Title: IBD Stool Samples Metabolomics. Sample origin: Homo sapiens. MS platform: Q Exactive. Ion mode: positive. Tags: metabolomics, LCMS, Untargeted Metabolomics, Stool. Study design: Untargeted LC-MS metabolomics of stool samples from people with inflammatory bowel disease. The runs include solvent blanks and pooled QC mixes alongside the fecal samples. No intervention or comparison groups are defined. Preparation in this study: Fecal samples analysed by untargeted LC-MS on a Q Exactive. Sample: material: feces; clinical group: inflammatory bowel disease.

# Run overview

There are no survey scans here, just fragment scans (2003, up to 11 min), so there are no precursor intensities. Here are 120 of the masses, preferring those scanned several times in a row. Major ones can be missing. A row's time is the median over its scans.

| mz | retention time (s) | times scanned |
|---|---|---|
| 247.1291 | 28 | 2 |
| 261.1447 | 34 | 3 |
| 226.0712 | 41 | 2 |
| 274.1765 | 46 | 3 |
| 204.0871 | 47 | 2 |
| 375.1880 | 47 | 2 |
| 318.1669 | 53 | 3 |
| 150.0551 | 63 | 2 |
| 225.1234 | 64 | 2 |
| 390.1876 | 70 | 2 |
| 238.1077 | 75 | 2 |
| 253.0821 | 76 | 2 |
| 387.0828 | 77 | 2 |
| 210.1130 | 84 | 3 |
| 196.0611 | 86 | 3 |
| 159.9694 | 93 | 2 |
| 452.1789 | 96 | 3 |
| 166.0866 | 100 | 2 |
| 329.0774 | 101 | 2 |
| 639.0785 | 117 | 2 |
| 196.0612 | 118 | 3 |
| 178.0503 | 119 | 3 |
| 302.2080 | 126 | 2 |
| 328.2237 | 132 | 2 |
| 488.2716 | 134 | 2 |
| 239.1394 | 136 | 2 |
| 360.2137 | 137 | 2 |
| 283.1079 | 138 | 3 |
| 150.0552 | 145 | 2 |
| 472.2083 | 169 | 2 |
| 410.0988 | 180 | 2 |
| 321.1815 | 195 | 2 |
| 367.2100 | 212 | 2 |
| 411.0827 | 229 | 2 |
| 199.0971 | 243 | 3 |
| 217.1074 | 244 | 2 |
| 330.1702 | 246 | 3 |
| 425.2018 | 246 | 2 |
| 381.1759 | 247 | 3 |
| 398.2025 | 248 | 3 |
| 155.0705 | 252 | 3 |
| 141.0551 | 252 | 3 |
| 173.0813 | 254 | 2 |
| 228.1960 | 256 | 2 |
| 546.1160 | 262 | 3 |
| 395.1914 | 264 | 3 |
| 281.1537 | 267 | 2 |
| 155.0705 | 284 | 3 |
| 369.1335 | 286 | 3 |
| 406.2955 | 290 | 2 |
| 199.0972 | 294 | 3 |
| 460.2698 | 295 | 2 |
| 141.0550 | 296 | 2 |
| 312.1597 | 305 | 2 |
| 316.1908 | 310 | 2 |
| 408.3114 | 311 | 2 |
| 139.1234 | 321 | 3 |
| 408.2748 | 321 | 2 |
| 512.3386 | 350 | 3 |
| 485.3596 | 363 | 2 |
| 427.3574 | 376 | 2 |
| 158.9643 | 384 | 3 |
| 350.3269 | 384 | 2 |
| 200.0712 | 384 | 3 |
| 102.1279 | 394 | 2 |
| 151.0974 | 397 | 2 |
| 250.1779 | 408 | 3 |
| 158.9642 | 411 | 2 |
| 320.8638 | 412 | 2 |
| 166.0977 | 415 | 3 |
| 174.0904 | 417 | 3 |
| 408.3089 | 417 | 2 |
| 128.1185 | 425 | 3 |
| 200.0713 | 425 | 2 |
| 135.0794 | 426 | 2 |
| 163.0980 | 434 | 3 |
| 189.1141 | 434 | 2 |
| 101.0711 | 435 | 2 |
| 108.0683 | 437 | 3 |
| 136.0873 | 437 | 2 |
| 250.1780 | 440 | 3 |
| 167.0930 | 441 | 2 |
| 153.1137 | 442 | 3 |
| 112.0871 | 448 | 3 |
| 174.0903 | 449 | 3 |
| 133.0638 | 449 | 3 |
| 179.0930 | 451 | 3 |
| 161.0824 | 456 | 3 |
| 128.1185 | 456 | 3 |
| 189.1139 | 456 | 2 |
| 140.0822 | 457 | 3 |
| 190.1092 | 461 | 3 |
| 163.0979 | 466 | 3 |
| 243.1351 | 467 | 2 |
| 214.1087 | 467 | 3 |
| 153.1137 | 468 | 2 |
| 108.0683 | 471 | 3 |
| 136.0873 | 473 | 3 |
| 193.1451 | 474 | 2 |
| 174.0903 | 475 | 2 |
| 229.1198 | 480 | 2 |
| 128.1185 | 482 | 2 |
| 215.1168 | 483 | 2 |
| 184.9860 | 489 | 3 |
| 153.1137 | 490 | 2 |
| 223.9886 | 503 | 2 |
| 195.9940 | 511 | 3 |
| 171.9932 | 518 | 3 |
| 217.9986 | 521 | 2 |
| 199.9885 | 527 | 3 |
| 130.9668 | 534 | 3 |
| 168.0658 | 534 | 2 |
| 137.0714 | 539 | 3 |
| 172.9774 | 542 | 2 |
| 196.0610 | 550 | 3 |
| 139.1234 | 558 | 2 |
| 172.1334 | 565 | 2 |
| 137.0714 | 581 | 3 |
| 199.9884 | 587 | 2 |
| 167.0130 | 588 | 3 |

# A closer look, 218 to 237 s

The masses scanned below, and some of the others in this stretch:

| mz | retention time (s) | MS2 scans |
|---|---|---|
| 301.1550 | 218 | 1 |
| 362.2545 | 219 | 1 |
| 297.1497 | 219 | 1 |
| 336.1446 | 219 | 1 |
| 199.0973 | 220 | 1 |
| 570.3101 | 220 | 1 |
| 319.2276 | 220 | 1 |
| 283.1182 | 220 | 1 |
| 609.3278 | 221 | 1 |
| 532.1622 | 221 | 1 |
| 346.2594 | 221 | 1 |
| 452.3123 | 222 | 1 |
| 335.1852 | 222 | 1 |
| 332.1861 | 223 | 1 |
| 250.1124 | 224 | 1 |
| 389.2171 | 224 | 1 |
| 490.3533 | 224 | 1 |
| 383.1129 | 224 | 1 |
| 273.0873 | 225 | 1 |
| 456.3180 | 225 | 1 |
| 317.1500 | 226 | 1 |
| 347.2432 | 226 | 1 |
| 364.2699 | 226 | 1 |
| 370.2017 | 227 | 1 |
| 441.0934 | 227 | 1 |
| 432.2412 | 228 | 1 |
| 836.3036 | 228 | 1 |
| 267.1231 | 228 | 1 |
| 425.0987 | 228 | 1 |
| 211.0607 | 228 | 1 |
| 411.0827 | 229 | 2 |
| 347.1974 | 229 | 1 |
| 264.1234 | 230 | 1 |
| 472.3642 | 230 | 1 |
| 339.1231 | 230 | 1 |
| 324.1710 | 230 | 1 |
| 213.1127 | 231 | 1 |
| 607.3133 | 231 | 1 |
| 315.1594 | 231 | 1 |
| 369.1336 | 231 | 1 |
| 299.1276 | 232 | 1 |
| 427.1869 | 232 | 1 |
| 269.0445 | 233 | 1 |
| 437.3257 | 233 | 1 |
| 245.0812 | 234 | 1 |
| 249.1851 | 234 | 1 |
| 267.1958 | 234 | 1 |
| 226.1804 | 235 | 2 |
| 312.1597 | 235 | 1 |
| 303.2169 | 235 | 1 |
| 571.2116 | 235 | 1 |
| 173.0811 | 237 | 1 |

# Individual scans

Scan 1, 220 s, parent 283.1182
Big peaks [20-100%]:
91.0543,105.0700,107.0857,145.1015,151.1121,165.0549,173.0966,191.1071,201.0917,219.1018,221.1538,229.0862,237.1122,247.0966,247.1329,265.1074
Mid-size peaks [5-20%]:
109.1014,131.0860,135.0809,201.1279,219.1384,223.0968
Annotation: Likely formula C14H18O6 ([M+H]+, ion C14H19O6+).
Assigned peaks:
  265.1074 = C14H17O5+ (loss of H2O)
  247.0966 = C14H15O4+ (loss of 2 H2O)
  237.1122 = C13H17O4+ (loss of CH2O2)
  229.0862 = C14H13O3+ (loss of 3 H2O)
  223.0968 = C12H15O4+ (loss of C2H4O2)
  219.1018 = C13H15O3+ (loss of CH2O2 + H2O)
  201.0917 = C13H13O2+
  191.1071 = C12H15O2+ (loss of C2H4O4)
  173.0966 = C12H13O+
  165.0549 = C9H9O3+
  151.1121 = C10H15O+
  145.1015 = C11H13+
  135.0809 = C9H11O+
  131.0860 = C10H11+
  109.1014 = C8H13+
  107.0857 = C8H11+
  105.0700 = C8H9+
  91.0543 = C7H7+

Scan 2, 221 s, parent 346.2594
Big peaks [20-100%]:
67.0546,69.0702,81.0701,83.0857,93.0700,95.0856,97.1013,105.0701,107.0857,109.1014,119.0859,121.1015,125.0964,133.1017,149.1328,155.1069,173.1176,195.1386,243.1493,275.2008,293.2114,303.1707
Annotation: Likely formula C18H32O5 ([M+NH4]+, ion C18H36NO5+). Class: Fatty Acyls.
Assigned peaks:
  293.2114 = C18H29O3+ (loss of 2 H2O + NH3)
  275.2008 = C18H27O2+
  173.1176 = C9H17O3+
  155.1069 = C9H15O2+
  149.1328 = C11H17+
  133.1017 = C10H13+
  125.0964 = C8H13O+
  121.1015 = C9H13+
  119.0859 = C9H11+
  109.1014 = C8H13+
  107.0857 = C8H11+
  105.0701 = C8H9+
  97.1013 = C7H13+
  95.0856 = C7H11+
  93.0700 = C7H9+
  83.0857 = C6H11+
  81.0701 = C6H9+
  69.0702 = C5H9+
  67.0546 = C5H7+

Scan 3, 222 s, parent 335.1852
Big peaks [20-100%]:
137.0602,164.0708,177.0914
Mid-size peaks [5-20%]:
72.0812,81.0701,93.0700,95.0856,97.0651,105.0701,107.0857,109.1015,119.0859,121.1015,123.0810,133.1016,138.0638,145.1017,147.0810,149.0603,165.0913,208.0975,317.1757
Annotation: Tentative composition C19H27O5+.
Assigned peaks:
  317.1757 = C19H25O4+ (loss of H2O)
  177.0914 = C11H13O2+
  165.0913 = C10H13O2+
  149.0603 = C9H9O2+
  147.0810 = C10H11O+
  145.1017 = C11H13+
  137.0602 = C8H9O2+
  133.1016 = C10H13+
  123.0810 = C8H11O+
  121.1015 = C9H13+
  119.0859 = C9H11+
  109.1015 = C8H13+
  107.0857 = C8H11+
  105.0701 = C8H9+
  97.0651 = C6H9O+
  95.0856 = C7H11+
  93.0700 = C7H9+
  81.0701 = C6H9+

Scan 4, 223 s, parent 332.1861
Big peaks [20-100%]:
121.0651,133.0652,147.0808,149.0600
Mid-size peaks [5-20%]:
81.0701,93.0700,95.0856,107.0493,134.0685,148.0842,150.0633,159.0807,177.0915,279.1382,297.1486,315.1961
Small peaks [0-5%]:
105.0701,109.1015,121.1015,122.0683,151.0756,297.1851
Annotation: Likely formula C19H22O4 ([M+NH4]+, ion C19H26NO4+). Class: Diarylheptanoids.
Assigned peaks:
  297.1486 = C19H21O3+ (loss of H2O + NH3)
  279.1382 = C19H19O2+ (loss of 2 H2O + NH3)
  177.0915 = C11H13O2+
  159.0807 = C11H11O+
  151.0756 = C9H11O2+
  149.0600 = C9H9O2+
  147.0808 = C10H11O+
  133.0652 = C9H9O+
  121.1015 = C9H13+
  121.0651 = C8H9O+
  107.0493 = C7H7O+
  105.0701 = C8H9+
  95.0856 = C7H11+
  93.0700 = C7H9+
  81.0701 = C6H9+

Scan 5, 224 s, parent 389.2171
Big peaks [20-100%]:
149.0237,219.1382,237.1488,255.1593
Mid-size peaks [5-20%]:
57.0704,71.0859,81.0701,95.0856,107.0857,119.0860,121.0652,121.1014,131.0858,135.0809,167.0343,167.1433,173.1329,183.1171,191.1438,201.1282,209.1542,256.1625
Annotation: Likely formula C19H32O8 ([M+H]+, ion C19H33O8+).
Assigned peaks:
  255.1593 = C14H23O4+
  237.1488 = C14H21O3+
  209.1542 = C13H21O2+
  201.1282 = C14H17O+
  191.1438 = C13H19O+
  183.1171 = C14H15+
  173.1329 = C13H17+
  167.1433 = C11H19O+
  167.0343 = C8H7O4+
  149.0237 = C8H5O3+
  135.0809 = C9H11O+
  131.0858 = C10H11+
  121.1014 = C9H13+
  121.0652 = C8H9O+
  119.0860 = C9H11+
  107.0857 = C8H11+
  95.0856 = C7H11+
  81.0701 = C6H9+
  71.0859 = C5H11+
  57.0704 = C4H9+

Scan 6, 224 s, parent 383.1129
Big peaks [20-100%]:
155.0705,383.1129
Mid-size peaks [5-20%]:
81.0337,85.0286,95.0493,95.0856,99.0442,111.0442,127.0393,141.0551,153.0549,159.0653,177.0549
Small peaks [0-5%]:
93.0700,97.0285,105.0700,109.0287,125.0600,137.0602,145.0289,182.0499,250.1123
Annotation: Tentative composition C21H19O7+.
Assigned peaks:
  383.1129 = C21H19O7+ precursor
  177.0549 = C10H9O3+
  159.0653 = C7H11O4+
  155.0705 = C8H11O3+
  153.0549 = C8H9O3+
  145.0289 = C9H5O2+
  141.0551 = C7H9O3+
  137.0602 = C8H9O2+
  127.0393 = C6H7O3+
  125.0600 = C7H9O2+
  111.0442 = C6H7O2+
  109.0287 = C6H5O2+
  105.0700 = C8H9+
  99.0442 = C5H7O2+
  97.0285 = C5H5O2+
  95.0856 = C7H11+
  95.0493 = C6H7O+
  93.0700 = C7H9+
  85.0286 = C4H5O2+
  81.0337 = C5H5O+

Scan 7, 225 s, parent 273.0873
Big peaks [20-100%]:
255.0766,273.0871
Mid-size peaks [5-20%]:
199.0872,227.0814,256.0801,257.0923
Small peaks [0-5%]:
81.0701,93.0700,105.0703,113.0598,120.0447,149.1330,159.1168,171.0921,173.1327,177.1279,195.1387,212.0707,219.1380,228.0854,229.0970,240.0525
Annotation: Likely formula C14H12N2O4 ([M+H]+, ion C14H13N2O4+).
Assigned peaks:
  273.0871 = C14H13N2O4+ precursor
  255.0766 = C14H11N2O3+ (loss of H2O)
  240.0525 = C13H8N2O3+•
  229.0970 = C13H13N2O2+ (loss of CO2)
  227.0814 = C13H11N2O2+ (loss of CH2O2)
  199.0872 = C12H11N2O+ (loss of C2H2O3)
  93.0700 = C7H9+
  81.0701 = C6H9+

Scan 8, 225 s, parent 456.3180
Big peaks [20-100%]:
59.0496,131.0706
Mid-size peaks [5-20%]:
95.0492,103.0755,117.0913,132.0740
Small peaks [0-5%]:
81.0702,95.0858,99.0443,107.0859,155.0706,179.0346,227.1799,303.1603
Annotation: Likely formula C21H42O9 ([M+NH4]+, ion C21H46NO9+).
Candidates for C21H42O9 [M+NH4]+, with the chance of each:
  CC(O)COC(C)COC(C)COC(C)COC(C)COC(C)COC(C)C(=O)O (in silico): 0.12
  not listed: 0.88
Assigned peaks:
  227.1799 = C17H23+
  155.0706 = C8H11O3+
  131.0706 = C6H11O3+
  117.0913 = C6H13O2+
  103.0755 = C5H11O2+
  95.0492 = C6H7O+
  59.0496 = C3H7O+

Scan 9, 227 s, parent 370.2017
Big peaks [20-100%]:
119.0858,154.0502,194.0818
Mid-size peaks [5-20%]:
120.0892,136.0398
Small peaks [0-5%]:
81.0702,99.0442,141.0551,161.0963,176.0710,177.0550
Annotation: The ion is C22H28NO4+. Class: Benzene and substituted derivatives.
Assigned peaks:
  194.0818 = C10H12NO3+
  161.0963 = C11H13O+
  154.0502 = C7H8NO3+
  141.0551 = C7H9O3+
  136.0398 = C7H6NO2+
  119.0858 = C9H11+

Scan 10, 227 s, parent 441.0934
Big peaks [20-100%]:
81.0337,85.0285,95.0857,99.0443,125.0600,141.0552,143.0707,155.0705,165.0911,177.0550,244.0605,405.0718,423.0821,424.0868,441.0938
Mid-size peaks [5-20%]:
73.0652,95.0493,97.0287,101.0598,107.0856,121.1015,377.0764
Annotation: Neutral losses: 2 H2O to 405.0718. Ranked ion formulas (unconfirmed): C21H17N2O9+, score 0.89. Assuming C21H17N2O9+: assigned ions: 423.0821 C21H15N2O8+, 405.0718 C21H13N2O7+, 244.0605 C13H10NO4+, 177.0550 C10H9O3+, 141.0552 C7H9O3+, 125.0600 C7H9O2+, 101.0598 C5H9O2+, 99.0443 C5H7O2+, 97.0287 C5H5O2+, 95.0493 C6H7O+, 85.0285 C4H5O2+, 81.0337 C5H5O+. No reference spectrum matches.

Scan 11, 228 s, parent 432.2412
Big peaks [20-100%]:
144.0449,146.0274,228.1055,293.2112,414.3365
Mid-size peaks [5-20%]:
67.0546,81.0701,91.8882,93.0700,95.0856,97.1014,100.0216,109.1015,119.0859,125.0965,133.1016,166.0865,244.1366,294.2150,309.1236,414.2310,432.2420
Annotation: Likely formula C21H37NO6S ([M+H]+, ion C21H38NO6S+).
Assigned peaks:
  432.2420 = C21H38NO6S+ precursor
  414.2310 = C21H36NO5S+ (loss of H2O)
  293.2112 = C18H29O3+
  244.1366 = C12H22NO2S+
  228.1055 = C11H18NO2S+
  166.0865 = C9H12NO2+
  146.0274 = C5H8NO2S+
  144.0449 = C9H6NO+
  133.1016 = C10H13+
  125.0965 = C8H13O+
  119.0859 = C9H11+
  109.1015 = C8H13+
  100.0216 = C4H6NS+
  97.1014 = C7H13+
  95.0856 = C7H11+
  93.0700 = C7H9+
  81.0701 = C6H9+
  67.0546 = C5H7+

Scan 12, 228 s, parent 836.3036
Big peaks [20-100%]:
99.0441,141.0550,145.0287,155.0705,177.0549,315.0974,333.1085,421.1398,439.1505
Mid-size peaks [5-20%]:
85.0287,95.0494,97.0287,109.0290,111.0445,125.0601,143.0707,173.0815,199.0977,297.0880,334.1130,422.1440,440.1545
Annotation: Small ions: 173.0815 C8H13O4+, 155.0705 C8H11O3+, 143.0707 C7H11O3+, 141.0550 C7H9O3+, 125.0601 C7H9O2+, 111.0445 C6H7O2+, 109.0290 C6H5O2+, 99.0441 C5H7O2+, 97.0287 C5H5O2+, 95.0494 C6H7O+, 85.0287 C4H5O2+. No formula scored well. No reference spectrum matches.

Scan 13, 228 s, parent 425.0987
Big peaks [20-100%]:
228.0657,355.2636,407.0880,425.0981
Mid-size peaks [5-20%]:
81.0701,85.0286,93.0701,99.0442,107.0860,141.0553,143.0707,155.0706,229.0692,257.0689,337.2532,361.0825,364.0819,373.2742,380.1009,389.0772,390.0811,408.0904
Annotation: Neutral losses: H2O to 407.0880, 2 H2O to 389.0772. Small ions: 155.0706 C8H11O3+, 143.0707 C7H11O3+, 141.0553 C7H9O3+, 107.0860 C8H11+, 99.0442 C5H7O2+, 93.0701 C7H9+, 85.0286 C4H5O2+, 81.0701 C6H9+. No formula scored well. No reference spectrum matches.

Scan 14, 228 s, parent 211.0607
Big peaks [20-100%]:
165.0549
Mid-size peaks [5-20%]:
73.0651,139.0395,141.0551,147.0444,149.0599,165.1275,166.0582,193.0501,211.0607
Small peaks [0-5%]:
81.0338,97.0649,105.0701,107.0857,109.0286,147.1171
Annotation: The ion is C10H11O5+.
Assigned peaks:
  211.0607 = C10H11O5+ precursor
  193.0501 = C10H9O4+ (loss of H2O)
  165.0549 = C9H9O3+ (loss of CH2O2)
  149.0599 = C9H9O2+ (loss of CH2O3)
  147.0444 = C9H7O2+ (loss of CH2O2 + H2O)
  141.0551 = C7H9O3+ (loss of C3H2O2)
  139.0395 = C7H7O3+ (loss of C3H4O2)
  105.0701 = C8H9+

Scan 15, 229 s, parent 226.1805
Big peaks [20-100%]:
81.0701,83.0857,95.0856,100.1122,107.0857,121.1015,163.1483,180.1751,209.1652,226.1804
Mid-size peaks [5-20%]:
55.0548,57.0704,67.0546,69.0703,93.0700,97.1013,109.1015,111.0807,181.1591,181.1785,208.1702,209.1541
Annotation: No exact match. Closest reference: FA 13:1;O2 ([M+H-H2O]+ 227.1642), shifted by -0.9840 (+HN -O). (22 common, 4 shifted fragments) That gives C13H24NO2+. The scaffold is a hypothesis.
Assigned peaks:
  226.1804 = C13H24NO2+ precursor
  181.1591 = C12H21O+ (loss of CH3NO)
  180.1751 = C12H22N+ (loss of CH2O2)
  163.1483 = C12H19+ (loss of CH5NO2)
  121.1015 = C9H13+
  111.0807 = C7H11O+
  109.1015 = C8H13+
  107.0857 = C8H11+
  97.1013 = C7H13+
  95.0856 = C7H11+
  93.0700 = C7H9+
  83.0857 = C6H11+
  81.0701 = C6H9+
  69.0703 = C5H9+
  67.0546 = C5H7+
  57.0704 = C4H9+
  55.0548 = C4H7+

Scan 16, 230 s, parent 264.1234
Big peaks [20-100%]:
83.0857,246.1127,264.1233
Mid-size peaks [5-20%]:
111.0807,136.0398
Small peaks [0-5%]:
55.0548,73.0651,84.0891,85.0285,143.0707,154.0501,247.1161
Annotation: Likely formula C14H17NO4 ([M+H]+, ion C14H18NO4+). Class: Benzene and substituted derivatives.
Candidates for C14H17NO4 [M+H]+, with the chance of each:
  5-(cyclohexanecarbonylamino)-2-hydroxybenzoic acid, O=C(O)c1cc(NC(=O)C2CCCCC2)ccc1O: 0.28
  CC1(C(=O)Nc2ccc(O)c(C(=O)O)c2)CCCC1: 0.07
  not listed: 0.65
Assigned peaks:
  264.1233 = C14H18NO4+ precursor
  246.1127 = C14H16NO3+ (loss of H2O)
  154.0501 = C7H8NO3+
  136.0398 = C7H6NO2+
  111.0807 = C7H11O+
  85.0285 = C4H5O2+
  83.0857 = C6H11+
  73.0651 = C4H9O+
  55.0548 = C4H7+

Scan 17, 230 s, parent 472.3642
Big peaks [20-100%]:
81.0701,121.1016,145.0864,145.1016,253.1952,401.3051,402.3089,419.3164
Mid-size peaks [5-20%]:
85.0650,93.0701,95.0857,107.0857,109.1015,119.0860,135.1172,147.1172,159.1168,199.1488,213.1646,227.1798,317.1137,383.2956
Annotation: Likely formula C26H46O6 ([M+NH4]+, ion C26H50NO6+).
Candidates for C26H46O6 [M+NH4]+, with the chance of each:
  27-Norcholestanehexol, CC(CCC(O)C(O)CO)C1CCC2C3C(O)CC4CC(O)CCC4(C)C3CC(O)C12C: 0.44
  not listed: 0.56
Assigned peaks:
  419.3164 = C26H43O4+ (loss of 2 H2O + NH3)
  401.3051 = C26H41O3+
  383.2956 = C26H39O2+
  253.1952 = C19H25+
  227.1798 = C17H23+
  213.1646 = C16H21+
  199.1488 = C15H19+
  159.1168 = C12H15+
  147.1172 = C11H15+
  145.1016 = C11H13+
  145.0864 = C7H13O3+
  135.1172 = C10H15+
  121.1016 = C9H13+
  119.0860 = C9H11+
  109.1015 = C8H13+
  107.0857 = C8H11+
  95.0857 = C7H11+
  93.0701 = C7H9+
  85.0650 = C5H9O+
  81.0701 = C6H9+

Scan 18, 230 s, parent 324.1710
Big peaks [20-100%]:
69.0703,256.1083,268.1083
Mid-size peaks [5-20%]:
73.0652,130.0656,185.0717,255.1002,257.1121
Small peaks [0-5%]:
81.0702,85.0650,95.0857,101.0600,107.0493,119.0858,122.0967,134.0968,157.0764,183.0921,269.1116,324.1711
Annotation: Tentative: neoechinulin A (C19H21N3O2, [M+H]+), C=CC(C)(C)c1[nH]c2ccccc2c1C=C1NC(=O)C(C)NC1=O, or a close isomer. Ambiguous: C=CC(C)(C)c1[nH]c2ccccc2c1Cc1[nH]c(=O)c(C)nc1O fits too.
Assigned peaks:
  324.1711 = C19H22N3O2+ precursor
  268.1083 = C15H14N3O2+ (loss of C4H8)
  256.1083 = C14H14N3O2+ (loss of C5H8)
  255.1002 = C14H13N3O2+•
  185.0717 = C11H9N2O+
  183.0921 = C12H11N2+
  157.0764 = C10H9N2+
  130.0656 = C9H8N+
  69.0703 = C5H9+

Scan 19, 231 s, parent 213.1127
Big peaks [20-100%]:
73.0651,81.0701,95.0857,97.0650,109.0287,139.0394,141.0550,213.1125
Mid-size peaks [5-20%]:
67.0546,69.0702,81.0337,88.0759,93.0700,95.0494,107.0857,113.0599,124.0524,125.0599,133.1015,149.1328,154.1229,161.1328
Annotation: Likely formula C11H16O4 ([M+H]+, ion C11H17O4+).
Assigned peaks:
  213.1125 = C11H17O4+ precursor
  141.0550 = C7H9O3+ (loss of C4H8O)
  139.0394 = C7H7O3+ (loss of C4H10O)
  133.1015 = C10H13+ (loss of CH4O4)
  125.0599 = C7H9O2+ (loss of C4H8O2)
  124.0524 = C7H8O2+•
  113.0599 = C6H9O2+
  109.0287 = C6H5O2+
  107.0857 = C8H11+
  97.0650 = C6H9O+
  95.0857 = C7H11+
  95.0494 = C6H7O+
  93.0700 = C7H9+
  81.0701 = C6H9+
  81.0337 = C5H5O+
  73.0651 = C4H9O+
  69.0702 = C5H9+
  67.0546 = C5H7+

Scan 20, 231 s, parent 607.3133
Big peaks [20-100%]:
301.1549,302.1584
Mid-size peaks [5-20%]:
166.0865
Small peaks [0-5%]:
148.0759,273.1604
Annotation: Tentative composition C33H43N4O7+. Class: Tetrapyrroles and derivatives.
Assigned peaks:
  301.1549 = C17H21N2O3+
  166.0865 = C9H12NO2+
  148.0759 = C9H10NO+

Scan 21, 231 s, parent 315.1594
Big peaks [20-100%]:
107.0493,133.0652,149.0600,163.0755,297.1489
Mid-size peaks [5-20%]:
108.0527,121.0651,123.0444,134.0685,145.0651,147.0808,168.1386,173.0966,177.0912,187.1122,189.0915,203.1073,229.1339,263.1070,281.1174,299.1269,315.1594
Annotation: The ion is C19H23O4+.
Assigned peaks:
  315.1594 = C19H23O4+ precursor
  297.1489 = C19H21O3+ (loss of H2O)
  281.1174 = C18H17O3+
  263.1070 = C18H15O2+
  203.1073 = C13H15O2+
  189.0915 = C12H13O2+
  187.1122 = C13H15O+
  177.0912 = C11H13O2+
  173.0966 = C12H13O+
  163.0755 = C10H11O2+
  149.0600 = C9H9O2+
  147.0808 = C10H11O+
  145.0651 = C10H9O+
  133.0652 = C9H9O+
  123.0444 = C7H7O2+
  121.0651 = C8H9O+
  107.0493 = C7H7O+

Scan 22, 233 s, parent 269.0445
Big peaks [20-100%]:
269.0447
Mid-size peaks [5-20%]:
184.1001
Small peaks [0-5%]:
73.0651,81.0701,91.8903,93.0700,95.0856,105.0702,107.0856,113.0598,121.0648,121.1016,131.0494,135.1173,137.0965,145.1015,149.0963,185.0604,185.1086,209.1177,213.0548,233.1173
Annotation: Small ions: 113.0598 C6H9O2+, 73.0651 C4H9O+. No formula scored well. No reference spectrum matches.

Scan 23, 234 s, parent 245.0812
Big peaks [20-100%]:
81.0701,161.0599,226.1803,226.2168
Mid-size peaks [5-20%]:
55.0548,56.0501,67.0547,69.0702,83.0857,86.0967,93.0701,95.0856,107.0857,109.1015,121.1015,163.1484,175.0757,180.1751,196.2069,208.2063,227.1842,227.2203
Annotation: Small ions: 107.0857 C8H11+, 93.0701 C7H9+, 86.0967 C5H12N+, 81.0701 C6H9+, 67.0547 C5H7+, 56.0501 C3H6N+, 55.0548 C4H7+. No formula scored well. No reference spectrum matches.

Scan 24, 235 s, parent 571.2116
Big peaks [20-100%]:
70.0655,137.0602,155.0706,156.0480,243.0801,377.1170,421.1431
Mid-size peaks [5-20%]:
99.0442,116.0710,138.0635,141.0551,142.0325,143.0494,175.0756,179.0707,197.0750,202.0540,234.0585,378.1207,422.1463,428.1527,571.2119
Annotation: Small ions: 155.0706 C8H11O3+, 141.0551 C7H9O3+, 137.0602 C8H9O2+, 116.0710 C5H10NO2+, 99.0442 C5H7O2+, 70.0655 C4H8N+. Often a marker: 70.0655 (proline immonium); isomers are possible. Ranked ion formulas (unconfirmed): C29H35N2O8S+, score 0.38. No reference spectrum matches.

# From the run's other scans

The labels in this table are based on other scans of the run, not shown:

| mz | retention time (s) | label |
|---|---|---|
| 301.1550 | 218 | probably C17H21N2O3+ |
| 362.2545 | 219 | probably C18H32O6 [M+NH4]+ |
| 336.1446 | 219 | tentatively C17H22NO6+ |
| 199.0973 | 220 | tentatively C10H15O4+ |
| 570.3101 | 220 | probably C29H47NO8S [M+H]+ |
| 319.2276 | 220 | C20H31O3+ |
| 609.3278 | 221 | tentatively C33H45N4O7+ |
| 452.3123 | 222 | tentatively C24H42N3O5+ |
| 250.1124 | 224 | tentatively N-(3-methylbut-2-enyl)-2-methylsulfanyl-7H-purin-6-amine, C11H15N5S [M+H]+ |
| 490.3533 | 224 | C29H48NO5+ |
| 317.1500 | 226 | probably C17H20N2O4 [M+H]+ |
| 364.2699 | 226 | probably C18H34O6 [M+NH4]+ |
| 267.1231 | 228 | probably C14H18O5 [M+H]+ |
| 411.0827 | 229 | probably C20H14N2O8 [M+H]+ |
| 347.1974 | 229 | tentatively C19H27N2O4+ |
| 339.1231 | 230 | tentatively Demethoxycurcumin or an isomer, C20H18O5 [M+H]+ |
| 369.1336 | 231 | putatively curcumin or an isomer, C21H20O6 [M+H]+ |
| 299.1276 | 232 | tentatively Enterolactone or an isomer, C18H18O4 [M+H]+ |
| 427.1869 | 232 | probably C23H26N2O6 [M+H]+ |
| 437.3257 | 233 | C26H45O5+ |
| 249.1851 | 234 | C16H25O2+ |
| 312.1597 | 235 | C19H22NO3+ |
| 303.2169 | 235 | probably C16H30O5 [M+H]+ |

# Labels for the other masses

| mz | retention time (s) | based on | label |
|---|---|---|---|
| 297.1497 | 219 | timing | probably [M+H-H2O]+ of the molecule that gives 332.1861 (C19H22O4) |
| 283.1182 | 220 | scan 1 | probably C14H18O6 [M+H]+ |
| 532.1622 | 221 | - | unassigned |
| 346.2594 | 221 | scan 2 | probably C18H32O5 [M+NH4]+ |
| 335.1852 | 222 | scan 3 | tentatively C19H27O5+ |
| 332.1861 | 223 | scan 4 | probably C19H22O4 [M+NH4]+ |
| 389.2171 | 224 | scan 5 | probably C19H32O8 [M+H]+ |
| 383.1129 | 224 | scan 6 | tentatively C21H19O7+ |
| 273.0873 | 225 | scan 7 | probably C14H12N2O4 [M+H]+ |
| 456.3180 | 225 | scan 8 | probably C21H42O9 [M+NH4]+ |
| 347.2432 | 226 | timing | probably [M+H]+ of the molecule that gives 364.2699 (C18H34O6) |
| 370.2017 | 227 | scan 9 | C22H28NO4+ |
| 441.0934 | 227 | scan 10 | unassigned |
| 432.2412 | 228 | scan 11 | probably C21H37NO6S [M+H]+ |
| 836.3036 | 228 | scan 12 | unassigned |
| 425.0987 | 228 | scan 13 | unassigned |
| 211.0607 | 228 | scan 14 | C10H11O5+ |
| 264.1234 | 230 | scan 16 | probably C14H17NO4 [M+H]+ |
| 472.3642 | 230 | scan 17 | probably C26H46O6 [M+NH4]+ |
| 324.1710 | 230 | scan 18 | tentatively neoechinulin A or an isomer, C19H21N3O2 [M+H]+ |
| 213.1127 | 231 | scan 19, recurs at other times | probably C11H16O4 [M+H]+ (perhaps background, or a peak's tail) |
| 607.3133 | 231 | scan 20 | tentatively C33H43N4O7+ |
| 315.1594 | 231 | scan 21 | C19H23O4+ |
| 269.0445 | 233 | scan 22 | unassigned |
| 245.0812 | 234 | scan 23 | unassigned |
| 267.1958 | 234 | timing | probably [M+H-2H2O]+ of the molecule that gives 303.2169 (C16H30O5) |
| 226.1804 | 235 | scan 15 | C13H24NO2+ |
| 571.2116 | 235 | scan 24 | unassigned |
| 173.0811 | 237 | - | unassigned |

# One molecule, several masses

- At 223 s, 2 masses probably come from one molecule, C19H22O4: 332.1861 [M+NH4]+ and 297.1497 [M+H-H2O]+.
- At 226 s, 2 masses probably come from one molecule, C18H34O6: 364.2699 [M+NH4]+ and 347.2432 [M+H]+.
- At 235 s, 2 masses probably come from one molecule, C16H30O5: 303.2169 [M+H]+ and 267.1958 [M+H-2H2O]+.